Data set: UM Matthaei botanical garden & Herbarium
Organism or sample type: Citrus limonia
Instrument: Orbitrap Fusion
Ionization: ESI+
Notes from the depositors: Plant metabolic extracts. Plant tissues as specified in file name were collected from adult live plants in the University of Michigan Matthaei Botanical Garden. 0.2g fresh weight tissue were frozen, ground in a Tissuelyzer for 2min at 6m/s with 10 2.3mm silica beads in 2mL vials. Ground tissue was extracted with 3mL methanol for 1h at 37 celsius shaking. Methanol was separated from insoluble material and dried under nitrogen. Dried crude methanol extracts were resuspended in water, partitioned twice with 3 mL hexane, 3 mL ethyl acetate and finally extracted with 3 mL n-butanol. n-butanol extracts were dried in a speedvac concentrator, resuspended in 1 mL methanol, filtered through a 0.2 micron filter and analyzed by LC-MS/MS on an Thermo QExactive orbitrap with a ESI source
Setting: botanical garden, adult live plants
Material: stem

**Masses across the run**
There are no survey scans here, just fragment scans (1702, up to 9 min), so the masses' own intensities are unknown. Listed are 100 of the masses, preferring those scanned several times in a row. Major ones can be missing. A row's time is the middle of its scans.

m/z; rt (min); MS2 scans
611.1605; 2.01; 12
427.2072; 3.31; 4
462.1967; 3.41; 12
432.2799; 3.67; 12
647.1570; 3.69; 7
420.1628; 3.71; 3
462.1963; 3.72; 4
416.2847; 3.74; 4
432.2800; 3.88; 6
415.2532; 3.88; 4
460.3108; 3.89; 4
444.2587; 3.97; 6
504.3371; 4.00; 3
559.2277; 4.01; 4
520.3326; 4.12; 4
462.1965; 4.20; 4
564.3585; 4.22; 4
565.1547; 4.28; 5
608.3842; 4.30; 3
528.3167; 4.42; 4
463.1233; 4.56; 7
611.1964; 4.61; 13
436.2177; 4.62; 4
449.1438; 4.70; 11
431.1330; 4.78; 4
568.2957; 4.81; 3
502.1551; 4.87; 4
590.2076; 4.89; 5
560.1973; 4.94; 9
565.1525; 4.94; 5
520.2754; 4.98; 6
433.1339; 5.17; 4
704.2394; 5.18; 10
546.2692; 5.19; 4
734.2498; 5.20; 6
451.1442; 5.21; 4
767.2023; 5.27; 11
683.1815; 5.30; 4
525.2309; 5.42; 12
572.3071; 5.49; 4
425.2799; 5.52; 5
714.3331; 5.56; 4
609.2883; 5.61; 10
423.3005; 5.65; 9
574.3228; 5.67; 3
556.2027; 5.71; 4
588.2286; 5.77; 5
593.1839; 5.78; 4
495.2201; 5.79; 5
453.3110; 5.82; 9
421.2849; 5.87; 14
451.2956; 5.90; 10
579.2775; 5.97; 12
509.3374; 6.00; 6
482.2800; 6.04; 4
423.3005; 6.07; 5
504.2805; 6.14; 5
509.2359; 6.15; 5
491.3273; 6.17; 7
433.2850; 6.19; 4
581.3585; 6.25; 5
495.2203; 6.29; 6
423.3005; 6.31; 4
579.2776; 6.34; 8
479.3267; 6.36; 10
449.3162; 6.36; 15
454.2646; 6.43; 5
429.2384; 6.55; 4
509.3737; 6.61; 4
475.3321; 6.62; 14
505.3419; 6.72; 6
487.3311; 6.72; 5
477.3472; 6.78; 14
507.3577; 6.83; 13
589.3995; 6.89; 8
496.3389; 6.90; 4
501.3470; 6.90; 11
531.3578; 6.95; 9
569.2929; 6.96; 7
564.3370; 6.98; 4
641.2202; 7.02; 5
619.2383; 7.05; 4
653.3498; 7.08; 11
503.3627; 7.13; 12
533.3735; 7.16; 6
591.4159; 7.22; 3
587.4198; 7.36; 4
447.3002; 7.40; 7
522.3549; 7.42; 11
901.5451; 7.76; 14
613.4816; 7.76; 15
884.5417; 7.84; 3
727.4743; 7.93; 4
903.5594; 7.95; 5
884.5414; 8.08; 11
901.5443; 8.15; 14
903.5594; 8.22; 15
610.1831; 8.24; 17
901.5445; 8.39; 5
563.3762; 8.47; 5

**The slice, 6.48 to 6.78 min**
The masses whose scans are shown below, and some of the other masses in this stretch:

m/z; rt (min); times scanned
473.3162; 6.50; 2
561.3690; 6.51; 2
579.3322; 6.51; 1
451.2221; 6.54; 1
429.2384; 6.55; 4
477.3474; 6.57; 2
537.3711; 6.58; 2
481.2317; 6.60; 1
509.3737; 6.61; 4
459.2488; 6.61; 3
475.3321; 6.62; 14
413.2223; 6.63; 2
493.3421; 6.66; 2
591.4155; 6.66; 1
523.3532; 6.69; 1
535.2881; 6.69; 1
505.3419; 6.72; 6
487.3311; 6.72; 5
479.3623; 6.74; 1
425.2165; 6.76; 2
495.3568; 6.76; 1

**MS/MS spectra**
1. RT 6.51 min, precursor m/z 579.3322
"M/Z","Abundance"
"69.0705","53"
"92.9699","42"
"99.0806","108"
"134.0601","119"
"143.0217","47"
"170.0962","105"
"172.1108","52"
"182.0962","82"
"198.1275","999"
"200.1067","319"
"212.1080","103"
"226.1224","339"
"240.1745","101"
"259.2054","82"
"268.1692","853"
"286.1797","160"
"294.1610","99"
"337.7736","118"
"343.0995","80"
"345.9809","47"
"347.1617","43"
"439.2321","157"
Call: By mass alone: 170.0962 C12H12N+, 99.0806 C6H11O+, 69.0705 C5H9+. No confident formula. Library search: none.

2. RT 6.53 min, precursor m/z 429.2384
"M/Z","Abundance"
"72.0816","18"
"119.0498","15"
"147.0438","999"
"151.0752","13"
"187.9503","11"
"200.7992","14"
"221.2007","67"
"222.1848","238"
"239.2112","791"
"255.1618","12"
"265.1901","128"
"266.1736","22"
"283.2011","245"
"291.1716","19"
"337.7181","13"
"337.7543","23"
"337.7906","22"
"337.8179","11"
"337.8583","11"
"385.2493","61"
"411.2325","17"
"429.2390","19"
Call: Tentative formulas, best first: C24H33N2O5+ 0.48. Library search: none.

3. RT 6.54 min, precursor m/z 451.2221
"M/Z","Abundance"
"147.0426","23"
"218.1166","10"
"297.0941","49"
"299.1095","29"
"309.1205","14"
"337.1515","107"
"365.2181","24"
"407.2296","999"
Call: Best ion formula, uncertain: C26H31N2O5+.

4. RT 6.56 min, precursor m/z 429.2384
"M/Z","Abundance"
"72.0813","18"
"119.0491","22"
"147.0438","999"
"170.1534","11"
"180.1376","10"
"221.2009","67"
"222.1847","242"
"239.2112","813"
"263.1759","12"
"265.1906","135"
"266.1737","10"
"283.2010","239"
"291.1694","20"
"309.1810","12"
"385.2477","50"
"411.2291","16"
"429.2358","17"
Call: Best ion formula, uncertain: C27H34NaO3+. Another ion of the same compound would help confirm this.

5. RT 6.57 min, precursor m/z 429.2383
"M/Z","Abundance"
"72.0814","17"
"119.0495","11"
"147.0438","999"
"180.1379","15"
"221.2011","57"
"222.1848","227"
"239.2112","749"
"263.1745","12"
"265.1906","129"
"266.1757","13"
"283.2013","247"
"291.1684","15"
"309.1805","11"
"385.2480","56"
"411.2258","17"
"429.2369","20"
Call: Formula C24H32N2O5 ([M+H]+), rings plus double bonds: 10. No structure assigned.
Fragment ions:
147.0438 = C9H7O2+
221.2011 = C14H25N2+
222.1848 = C14H24NO+
239.2112 = C14H27N2O+
265.1906 = C15H25N2O2+
283.2013 = C15H27N2O3+
385.2480 = C23H33N2O3+ loss of CO2
429.2369 = precursor

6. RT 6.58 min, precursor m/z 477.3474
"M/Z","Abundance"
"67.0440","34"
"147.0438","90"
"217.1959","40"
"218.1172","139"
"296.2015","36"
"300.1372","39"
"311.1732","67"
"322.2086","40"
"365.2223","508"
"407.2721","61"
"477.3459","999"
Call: Best ion formula, uncertain: C31H45N2O2+.
Fragment ions:
147.0438 = C9H7O2+
217.1959 = C16H25+
218.1172 = C13H16NO2+
296.2015 = C20H26NO+
365.2223 = C23H29N2O2+
477.3459 = precursor

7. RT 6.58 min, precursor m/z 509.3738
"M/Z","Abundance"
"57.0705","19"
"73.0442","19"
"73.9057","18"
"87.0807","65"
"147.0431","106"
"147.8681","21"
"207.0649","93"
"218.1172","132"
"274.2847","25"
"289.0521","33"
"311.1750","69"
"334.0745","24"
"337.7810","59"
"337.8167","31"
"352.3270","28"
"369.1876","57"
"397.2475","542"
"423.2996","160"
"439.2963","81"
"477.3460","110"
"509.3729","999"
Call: Best ion formula, uncertain: C32H49N2O3+. This scan alone may not settle the call.

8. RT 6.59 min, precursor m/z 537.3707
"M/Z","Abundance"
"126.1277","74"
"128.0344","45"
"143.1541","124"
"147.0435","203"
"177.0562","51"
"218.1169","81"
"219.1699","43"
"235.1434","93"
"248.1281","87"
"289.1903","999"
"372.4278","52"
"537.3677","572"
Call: By mass alone: 143.1541 C8H19N2+, 126.1277 C8H16N+. No confident formula. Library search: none.

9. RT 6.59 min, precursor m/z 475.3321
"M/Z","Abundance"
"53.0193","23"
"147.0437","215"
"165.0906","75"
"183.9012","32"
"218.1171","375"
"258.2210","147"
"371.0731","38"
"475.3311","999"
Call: Tentative formulas, best first: C31H43N2O2+ 0.64. If right, neutral C31H42N2O2, [M+H]+. If C31H43N2O2+: fragments: 258.2210 C18H28N+, 218.1171 C13H16NO2+, 165.0906 C10H13O2+, 147.0437 C9H7O2+. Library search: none.

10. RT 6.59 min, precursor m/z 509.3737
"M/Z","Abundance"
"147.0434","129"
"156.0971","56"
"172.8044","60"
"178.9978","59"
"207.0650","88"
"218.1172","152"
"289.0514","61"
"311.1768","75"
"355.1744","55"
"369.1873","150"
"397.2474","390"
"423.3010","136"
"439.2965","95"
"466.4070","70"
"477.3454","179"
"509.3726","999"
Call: Best ion formula, uncertain: C32H49N2O3+. This scan alone may not settle the call.

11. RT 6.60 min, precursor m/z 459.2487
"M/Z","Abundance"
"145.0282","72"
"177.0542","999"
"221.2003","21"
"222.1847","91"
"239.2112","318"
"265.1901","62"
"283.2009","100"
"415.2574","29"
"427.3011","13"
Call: Likely formula C25H34N2O6 ([M+H]+, ion C25H35N2O6+).
Fragment ions:
145.0282 = C9H5O2+
177.0542 = C10H9O3+
222.1847 = C14H24NO+
239.2112 = C14H27N2O+

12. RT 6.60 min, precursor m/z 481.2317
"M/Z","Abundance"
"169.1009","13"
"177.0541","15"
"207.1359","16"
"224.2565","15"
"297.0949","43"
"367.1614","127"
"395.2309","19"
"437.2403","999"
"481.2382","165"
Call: Appears at about the same time as scan 11, and together they fit one molecule, C25H34N2O6, as [M+H]+ there and [M+Na]+ here. The ion is then C25H34N2NaO6+.
Fragment ions:
437.2403 = C24H34N2NaO4+ loss of CO2

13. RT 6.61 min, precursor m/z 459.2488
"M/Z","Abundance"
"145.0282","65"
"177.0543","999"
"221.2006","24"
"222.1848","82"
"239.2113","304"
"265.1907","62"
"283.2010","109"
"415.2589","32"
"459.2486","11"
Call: Likely formula C25H34N2O6 ([M+H]+, ion C25H35N2O6+).
Fragment ions:
145.0282 = C9H5O2+
177.0543 = C10H9O3+
222.1848 = C14H24NO+
239.2113 = C14H27N2O+
265.1907 = C15H25N2O2+
283.2010 = C15H27N2O3+
459.2486 = precursor

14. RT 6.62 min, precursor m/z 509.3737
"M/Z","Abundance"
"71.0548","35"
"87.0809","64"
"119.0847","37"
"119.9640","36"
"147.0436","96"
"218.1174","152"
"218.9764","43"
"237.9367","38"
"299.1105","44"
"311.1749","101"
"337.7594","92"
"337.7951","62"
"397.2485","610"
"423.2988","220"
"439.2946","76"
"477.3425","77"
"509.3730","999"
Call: Best ion formula, uncertain: C32H49N2O3+. This scan alone may not settle the call.
Fragment ions:
87.0809 = C5H11O+
119.0847 = C9H11+
147.0436 = C9H7O2+
218.1174 = C13H16NO2+
311.1749 = C19H23N2O2+
397.2485 = C24H33N2O3+
439.2946 = C27H39N2O3+ loss of C5H10
509.3730 = precursor

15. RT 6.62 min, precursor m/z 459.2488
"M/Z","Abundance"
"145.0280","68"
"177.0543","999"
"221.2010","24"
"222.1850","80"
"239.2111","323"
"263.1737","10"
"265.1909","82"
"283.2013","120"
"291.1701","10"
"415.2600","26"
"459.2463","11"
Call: Likely formula C25H34N2O6 ([M+H]+, ion C25H35N2O6+).
Fragment ions:
145.0280 = C9H5O2+
177.0543 = C10H9O3+
222.1850 = C14H24NO+
239.2111 = C14H27N2O+
265.1909 = C15H25N2O2+
283.2013 = C15H27N2O3+
459.2463 = precursor

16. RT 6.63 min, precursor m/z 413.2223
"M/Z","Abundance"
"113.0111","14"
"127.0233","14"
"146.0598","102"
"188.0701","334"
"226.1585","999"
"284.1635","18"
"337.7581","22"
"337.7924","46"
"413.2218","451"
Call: Likely formula C27H28N2O2 ([M+H]+, ion C27H29N2O2+).
Fragment ions:
146.0598 = C9H8NO+
188.0701 = C11H10NO2+
226.1585 = C16H20N+
413.2218 = precursor
Chance of each structure for C27H28N2O2 [M+H]+:
16% O=C(O)C(Cc1c[nH]c2ccccc12)NCCCC(c1ccccc1)c1ccccc1 (in silico)
84% none of these

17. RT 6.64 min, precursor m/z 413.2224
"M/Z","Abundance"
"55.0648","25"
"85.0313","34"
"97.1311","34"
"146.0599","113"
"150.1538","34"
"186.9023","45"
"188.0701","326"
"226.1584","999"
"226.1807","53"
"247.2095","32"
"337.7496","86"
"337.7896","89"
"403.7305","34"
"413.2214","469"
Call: Best ion formula, uncertain: C27H29N2O2+.
Fragment ions:
146.0599 = C9H8NO+
188.0701 = C11H10NO2+
226.1584 = C16H20N+
413.2214 = precursor
Chance of each structure for C27H28N2O2 [M+H]+:
16% O=C(O)C(Cc1c[nH]c2ccccc12)NCCCC(c1ccccc1)c1ccccc1 (in silico)
84% none of these

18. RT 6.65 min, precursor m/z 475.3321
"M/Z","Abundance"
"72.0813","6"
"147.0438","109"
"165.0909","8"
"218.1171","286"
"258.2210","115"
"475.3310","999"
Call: Tentative formulas, best first: C31H43N2O2+ 0.71. If right, neutral C31H42N2O2, [M+H]+. If C31H43N2O2+: peaks explained: 258.2210 C18H28N+, 218.1171 C13H16NO2+, 147.0438 C9H7O2+. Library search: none.

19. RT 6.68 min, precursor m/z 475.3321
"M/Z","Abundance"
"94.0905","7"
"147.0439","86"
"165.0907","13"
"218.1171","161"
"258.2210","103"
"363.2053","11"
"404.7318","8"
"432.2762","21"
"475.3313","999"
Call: Tentative formulas, best first: C31H43N2O2+ 0.65. If right, neutral C31H42N2O2, [M+H]+. If C31H43N2O2+: peaks explained: 258.2210 C18H28N+, 218.1171 C13H16NO2+, 165.0907 C10H13O2+, 147.0439 C9H7O2+. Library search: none.

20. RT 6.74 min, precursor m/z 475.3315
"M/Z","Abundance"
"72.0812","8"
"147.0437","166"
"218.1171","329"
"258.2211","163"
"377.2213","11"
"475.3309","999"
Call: Tentative formulas, best first: C31H43N2O2+ 0.85. If right, neutral C31H42N2O2, [M+H]+. If C31H43N2O2+: fragment formulas: 258.2211 C18H28N+, 218.1171 C13H16NO2+, 147.0437 C9H7O2+. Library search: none.

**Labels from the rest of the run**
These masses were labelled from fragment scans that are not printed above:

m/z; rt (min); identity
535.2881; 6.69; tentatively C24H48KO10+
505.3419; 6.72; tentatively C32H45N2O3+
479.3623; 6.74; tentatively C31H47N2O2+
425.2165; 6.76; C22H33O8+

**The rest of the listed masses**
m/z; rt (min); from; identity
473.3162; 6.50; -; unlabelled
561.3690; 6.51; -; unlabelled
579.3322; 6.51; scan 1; unlabelled
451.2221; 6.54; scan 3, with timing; tentatively C26H31N2O5+, though it may just be [M+Na]+ of the molecule that gives 429.2384 (C24H32N2O5)
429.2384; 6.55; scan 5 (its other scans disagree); probably C24H32N2O5 [M+H]+
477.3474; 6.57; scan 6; tentatively C31H45N2O2+
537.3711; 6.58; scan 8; unlabelled
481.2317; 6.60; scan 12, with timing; probably [M+Na]+ of the molecule that gives 459.2488 (C25H34N2O6)
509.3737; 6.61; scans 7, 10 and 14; tentatively C32H49N2O3+
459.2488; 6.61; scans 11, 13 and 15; probably C25H34N2O6 [M+H]+
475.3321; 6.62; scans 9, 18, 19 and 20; unlabelled
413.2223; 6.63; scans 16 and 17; probably C27H28N2O2 [M+H]+
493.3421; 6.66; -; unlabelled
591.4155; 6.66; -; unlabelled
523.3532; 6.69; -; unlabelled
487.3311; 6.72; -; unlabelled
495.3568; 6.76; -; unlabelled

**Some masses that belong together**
- At 6.61 min, 2 masses probably come from one molecule, C25H34N2O6: 459.2488 [M+H]+ and 481.2317 [M+Na]+.